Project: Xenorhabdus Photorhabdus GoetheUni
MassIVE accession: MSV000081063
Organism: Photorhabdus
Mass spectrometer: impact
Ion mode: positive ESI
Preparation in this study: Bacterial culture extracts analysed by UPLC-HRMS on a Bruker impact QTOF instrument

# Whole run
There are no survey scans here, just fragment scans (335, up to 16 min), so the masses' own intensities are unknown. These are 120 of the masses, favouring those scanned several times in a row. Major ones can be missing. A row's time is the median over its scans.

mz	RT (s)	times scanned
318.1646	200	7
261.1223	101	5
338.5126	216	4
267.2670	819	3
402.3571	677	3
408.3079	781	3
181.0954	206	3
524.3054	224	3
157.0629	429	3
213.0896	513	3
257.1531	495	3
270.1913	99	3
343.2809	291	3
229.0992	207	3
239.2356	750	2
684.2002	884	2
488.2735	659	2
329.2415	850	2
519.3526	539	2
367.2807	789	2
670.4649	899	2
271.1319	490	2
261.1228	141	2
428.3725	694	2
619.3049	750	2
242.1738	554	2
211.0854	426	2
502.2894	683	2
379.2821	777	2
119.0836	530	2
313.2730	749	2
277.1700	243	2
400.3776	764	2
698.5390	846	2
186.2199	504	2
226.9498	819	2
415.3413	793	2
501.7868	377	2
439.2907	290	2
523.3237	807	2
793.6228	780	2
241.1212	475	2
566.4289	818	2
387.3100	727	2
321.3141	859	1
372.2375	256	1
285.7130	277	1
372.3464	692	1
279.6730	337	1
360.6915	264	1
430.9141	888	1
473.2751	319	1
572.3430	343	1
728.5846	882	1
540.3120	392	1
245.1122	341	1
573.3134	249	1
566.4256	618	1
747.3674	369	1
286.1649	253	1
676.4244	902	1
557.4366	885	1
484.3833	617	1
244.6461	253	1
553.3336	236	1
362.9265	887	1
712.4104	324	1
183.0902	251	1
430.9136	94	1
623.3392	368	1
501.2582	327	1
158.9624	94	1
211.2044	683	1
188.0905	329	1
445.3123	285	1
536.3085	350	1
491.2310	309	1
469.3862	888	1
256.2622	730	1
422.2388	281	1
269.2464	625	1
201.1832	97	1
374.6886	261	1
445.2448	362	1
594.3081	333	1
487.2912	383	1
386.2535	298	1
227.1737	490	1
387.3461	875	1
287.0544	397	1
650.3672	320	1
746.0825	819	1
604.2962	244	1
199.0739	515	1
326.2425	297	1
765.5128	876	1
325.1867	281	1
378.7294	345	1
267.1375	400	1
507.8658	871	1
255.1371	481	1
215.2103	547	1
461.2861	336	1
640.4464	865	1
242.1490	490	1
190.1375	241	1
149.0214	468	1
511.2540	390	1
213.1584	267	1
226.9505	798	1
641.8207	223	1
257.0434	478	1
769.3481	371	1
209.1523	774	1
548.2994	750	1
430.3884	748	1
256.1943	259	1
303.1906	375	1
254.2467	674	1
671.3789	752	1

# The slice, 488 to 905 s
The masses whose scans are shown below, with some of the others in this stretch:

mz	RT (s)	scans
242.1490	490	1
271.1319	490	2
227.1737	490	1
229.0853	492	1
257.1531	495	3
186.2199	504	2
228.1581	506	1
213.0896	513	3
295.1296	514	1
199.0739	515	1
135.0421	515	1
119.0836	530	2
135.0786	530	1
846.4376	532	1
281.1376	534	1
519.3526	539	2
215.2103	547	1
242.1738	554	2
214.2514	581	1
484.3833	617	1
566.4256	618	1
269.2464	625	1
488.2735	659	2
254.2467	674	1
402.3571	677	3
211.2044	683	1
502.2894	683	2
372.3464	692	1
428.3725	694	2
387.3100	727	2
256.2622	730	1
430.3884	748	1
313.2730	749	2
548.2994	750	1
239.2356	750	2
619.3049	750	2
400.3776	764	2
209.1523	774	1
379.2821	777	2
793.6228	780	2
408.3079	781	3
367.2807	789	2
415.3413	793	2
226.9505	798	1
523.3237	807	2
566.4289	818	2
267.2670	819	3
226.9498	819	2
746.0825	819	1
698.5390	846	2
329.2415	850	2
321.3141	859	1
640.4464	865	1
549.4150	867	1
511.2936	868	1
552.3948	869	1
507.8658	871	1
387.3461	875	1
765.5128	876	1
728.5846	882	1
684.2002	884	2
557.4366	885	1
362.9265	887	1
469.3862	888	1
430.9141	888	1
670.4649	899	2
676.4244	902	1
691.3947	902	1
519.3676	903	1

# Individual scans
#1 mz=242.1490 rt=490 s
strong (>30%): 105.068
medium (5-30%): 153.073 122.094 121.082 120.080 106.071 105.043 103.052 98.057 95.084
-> Formula candidates: C11H20N3O3+, score 0.38. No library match.

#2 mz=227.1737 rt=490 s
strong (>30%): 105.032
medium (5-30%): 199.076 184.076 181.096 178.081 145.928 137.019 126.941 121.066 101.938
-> Formula: undetermined. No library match.

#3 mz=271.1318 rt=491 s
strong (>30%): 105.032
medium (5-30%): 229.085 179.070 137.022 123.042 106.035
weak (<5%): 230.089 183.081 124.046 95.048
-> Best ion formula, uncertain: C15H20NaO3+. Estimated probability 0.51.
Peak formulas, by exact mass: 179.070 = C10H11O3+ loss of C5H9Na; 137.022 = C7H5O3+; 123.042 = C7H7O2+

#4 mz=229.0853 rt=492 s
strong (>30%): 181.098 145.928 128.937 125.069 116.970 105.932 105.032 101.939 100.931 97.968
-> Best ion formula, uncertain: C14H13O3+. Much of the strong signal is not assigned to this ion.

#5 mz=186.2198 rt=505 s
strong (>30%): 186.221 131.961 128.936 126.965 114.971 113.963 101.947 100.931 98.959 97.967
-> Best ion formula, uncertain: C12H28N+. A better scan would help confirm this. Much of the strong signal is not assigned to this ion.

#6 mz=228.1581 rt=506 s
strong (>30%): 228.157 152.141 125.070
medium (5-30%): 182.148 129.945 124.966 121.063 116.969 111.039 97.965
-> Best ion formula, uncertain: C12H22NO3+. Much of the strong signal is not assigned to this ion.

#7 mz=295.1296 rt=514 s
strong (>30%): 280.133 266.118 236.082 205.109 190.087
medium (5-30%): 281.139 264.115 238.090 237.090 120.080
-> Likely formula C14H18N2O5 ([M+H]+, ion C14H19N2O5+).

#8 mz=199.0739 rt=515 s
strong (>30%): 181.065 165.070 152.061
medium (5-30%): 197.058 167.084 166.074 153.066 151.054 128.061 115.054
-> Best ion formula, uncertain: C13H11O2+. A better scan would help confirm this. Estimated probability 0.85.
Peak formulas, by exact mass: 181.065 = C13H9O+ loss of H2O; 151.054 = C12H7+ loss of CH4O2; 115.054 = C9H7+ loss of C4H4O2

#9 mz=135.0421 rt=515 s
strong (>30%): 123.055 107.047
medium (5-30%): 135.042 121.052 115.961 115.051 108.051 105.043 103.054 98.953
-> Best ion formula, uncertain: C8H7O2+. Possibly formed in the source. Much of the strong signal is not assigned to this ion.

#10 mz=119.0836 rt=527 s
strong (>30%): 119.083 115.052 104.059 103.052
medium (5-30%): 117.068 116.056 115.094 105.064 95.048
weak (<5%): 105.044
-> Best ion formula, uncertain: C9H11+. Much of the strong signal is not assigned to this ion.

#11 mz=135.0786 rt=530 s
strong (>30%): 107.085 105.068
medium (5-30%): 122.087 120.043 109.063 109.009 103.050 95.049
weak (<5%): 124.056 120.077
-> Best ion formula, uncertain: C9H11O+. Estimated probability 0.81.
Peak formulas, by exact mass: 109.063 = C7H9O+ loss of C2H2; 107.085 = C8H11+ loss of CO; 105.068 = C8H9+ loss of CH2O; 95.049 = C6H7O+ loss of C3H4

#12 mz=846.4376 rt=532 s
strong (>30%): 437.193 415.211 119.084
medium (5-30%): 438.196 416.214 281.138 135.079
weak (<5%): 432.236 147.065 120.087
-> Best ion formula, uncertain: C48H64NO12+. Another ion of the same compound would help confirm this. Estimated probability 0.72.
Peak formulas, by exact mass: 135.079 = C9H11O+; 119.084 = C9H11+

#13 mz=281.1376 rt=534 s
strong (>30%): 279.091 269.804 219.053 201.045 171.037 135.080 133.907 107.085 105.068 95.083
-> Best ion formula, uncertain: C15H21O5+. Much of the strong signal is not assigned to this ion.

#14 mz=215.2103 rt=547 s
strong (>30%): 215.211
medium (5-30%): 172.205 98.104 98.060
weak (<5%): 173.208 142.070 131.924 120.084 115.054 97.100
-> Losses from the precursor: HNCO to 172.205. Low-mass fragments fit 172.205 C11H26N+, 97.100 C7H13+. Formula: undetermined. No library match.

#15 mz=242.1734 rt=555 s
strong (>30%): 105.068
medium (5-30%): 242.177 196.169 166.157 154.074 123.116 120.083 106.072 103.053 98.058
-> Best ion formula, uncertain: C13H24NO3+. Estimated probability 0.80.
Peak formulas, by exact mass: 196.169 = C12H22NO+ loss of CH2O2; 166.157 = C11H20N+ loss of C2H4O3; 123.116 = C9H15+; 105.068 = C8H9+; 103.053 = C8H7+; 98.058 = C5H8NO+

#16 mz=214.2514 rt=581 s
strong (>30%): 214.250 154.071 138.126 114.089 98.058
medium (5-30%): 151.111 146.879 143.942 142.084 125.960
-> Best ion formula, uncertain: C14H32N+. Much of the strong signal is not assigned to this ion.

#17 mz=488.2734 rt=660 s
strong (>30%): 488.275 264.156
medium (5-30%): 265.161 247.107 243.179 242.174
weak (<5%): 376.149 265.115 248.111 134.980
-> Formula candidates: C24H43NO7P+, score 0.13; C22H44NNaO7P+, score 0.10. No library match.

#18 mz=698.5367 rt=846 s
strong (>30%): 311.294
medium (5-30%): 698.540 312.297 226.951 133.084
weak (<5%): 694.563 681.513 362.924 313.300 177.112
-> Tentatively CCCCCCCCCCCCCCCCCC(=O)OCCOCCOCCOCCOCCOCCOCCOCCOCCO or a related isomer (C36H72O11, [M+NH4]+). Estimated probability 0.69. Likely class: Fatty Acyls.
Peak formulas, by exact mass: 698.540 = C36H76NO11+ precursor; 681.513 = C36H73O11+ loss of NH3; 311.294 = C20H39O2+; 133.084 = C6H13O3+

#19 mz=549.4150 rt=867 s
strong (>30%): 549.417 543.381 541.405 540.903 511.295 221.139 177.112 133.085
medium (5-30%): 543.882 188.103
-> Formula: undetermined. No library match.

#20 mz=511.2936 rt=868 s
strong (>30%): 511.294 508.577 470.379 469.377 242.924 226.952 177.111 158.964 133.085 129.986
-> Best ion formula, uncertain: C29H45NaO4P+. Another ion of the same compound would help confirm this. Much of the strong signal is not assigned to this ion.

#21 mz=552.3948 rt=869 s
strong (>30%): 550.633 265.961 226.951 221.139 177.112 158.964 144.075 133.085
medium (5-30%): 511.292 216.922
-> Formula: undetermined. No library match.

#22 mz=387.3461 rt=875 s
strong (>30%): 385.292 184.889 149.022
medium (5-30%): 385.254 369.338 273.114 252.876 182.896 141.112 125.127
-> Best ion formula, uncertain: C23H47O4+. A better scan would help confirm this. Much of the strong signal is not assigned to this ion.

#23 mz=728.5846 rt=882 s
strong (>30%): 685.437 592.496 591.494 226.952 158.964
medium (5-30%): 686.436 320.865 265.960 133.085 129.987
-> Best ion formula, uncertain: C38H82NO11+. A better scan would help confirm this.

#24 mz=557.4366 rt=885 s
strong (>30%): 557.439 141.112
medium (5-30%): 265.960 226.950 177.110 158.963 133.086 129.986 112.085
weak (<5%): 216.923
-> Best ion formula, uncertain: C30H62NaO7+. Another ion of the same compound would help confirm this.

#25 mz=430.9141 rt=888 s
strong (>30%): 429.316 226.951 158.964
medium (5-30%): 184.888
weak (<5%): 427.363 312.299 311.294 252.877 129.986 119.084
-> Reads as salt cluster ion. Estimated probability 0.80.

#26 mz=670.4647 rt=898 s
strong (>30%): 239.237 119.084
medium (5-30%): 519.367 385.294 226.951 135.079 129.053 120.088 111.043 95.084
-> Best ion formula, uncertain: C40H64NO7+. Estimated probability 0.70.
Peak formulas, by exact mass: 519.367 = C31H51O6+; 239.237 = C16H31O+; 135.079 = C9H11O+; 129.053 = C6H9O3+; 119.084 = C9H11+; 111.043 = C6H7O2+; 95.084 = C7H11+

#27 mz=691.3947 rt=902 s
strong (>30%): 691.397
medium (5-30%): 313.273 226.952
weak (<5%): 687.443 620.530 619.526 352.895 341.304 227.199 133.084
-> Formula: undetermined. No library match.

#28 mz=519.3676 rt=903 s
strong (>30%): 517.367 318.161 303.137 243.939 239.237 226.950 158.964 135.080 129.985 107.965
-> Formula: undetermined. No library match.

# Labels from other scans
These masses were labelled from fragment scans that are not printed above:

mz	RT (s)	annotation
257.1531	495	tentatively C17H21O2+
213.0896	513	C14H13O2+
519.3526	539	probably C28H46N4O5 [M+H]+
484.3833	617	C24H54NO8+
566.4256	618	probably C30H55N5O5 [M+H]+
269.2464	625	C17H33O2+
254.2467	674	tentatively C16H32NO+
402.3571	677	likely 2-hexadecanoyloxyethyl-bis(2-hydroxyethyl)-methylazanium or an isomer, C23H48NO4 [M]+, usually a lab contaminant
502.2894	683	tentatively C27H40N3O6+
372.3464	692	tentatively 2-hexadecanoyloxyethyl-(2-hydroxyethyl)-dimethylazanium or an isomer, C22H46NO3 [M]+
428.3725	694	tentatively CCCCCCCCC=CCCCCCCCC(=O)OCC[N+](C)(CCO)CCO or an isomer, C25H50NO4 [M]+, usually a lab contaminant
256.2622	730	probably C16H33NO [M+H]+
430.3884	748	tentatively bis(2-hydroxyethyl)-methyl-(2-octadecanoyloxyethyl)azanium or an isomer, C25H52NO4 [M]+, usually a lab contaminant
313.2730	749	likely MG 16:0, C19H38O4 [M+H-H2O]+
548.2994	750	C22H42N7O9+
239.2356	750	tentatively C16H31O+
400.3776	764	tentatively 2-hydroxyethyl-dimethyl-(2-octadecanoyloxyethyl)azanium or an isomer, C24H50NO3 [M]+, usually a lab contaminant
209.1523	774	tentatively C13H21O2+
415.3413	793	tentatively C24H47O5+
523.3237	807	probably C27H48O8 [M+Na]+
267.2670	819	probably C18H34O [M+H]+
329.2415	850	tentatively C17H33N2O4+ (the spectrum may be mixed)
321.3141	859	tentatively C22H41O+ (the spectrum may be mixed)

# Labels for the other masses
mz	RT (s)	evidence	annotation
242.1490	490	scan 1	no label
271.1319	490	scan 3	tentatively C15H20NaO3+
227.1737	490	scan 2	no label
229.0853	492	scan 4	tentatively C14H13O3+ (the spectrum may be mixed)
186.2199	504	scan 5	tentatively C12H28N+ (the spectrum may be mixed)
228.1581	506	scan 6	tentatively C12H22NO3+ (the spectrum may be mixed)
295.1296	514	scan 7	probably C14H18N2O5 [M+H]+
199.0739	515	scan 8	tentatively C13H11O2+
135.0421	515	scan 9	tentatively C8H7O2+ (the spectrum may be mixed)
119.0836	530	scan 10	tentatively C9H11+ (the spectrum may be mixed)
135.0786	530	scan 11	tentatively C9H11O+
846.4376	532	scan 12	tentatively C48H64NO12+
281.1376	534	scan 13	tentatively C15H21O5+ (the spectrum may be mixed)
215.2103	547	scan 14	no label
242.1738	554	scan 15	tentatively C13H24NO3+
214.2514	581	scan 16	tentatively C14H32N+ (the spectrum may be mixed)
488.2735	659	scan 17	no label
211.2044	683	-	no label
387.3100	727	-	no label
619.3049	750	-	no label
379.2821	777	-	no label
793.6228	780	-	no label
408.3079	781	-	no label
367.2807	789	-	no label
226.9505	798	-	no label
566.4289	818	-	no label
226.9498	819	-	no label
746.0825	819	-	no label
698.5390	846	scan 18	tentatively CCCCCCCCCCCCCCCCCC(=O)OCCOCCOCCOCCOCCOCCOCCOCCOCCO or an isomer, C36H72O11 [M+NH4]+, usually a lab contaminant
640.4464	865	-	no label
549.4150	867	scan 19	no label
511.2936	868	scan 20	tentatively C29H45NaO4P+ (the spectrum may be mixed)
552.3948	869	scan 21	no label
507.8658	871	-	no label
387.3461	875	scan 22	tentatively C23H47O4+ (the spectrum may be mixed)
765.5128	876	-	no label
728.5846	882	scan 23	tentatively C38H82NO11+
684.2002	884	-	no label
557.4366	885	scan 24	tentatively C30H62NaO7+
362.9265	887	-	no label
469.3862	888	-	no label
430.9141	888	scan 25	probably a salt cluster ion
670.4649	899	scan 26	tentatively C40H64NO7+
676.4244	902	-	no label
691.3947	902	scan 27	no label
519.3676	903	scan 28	no label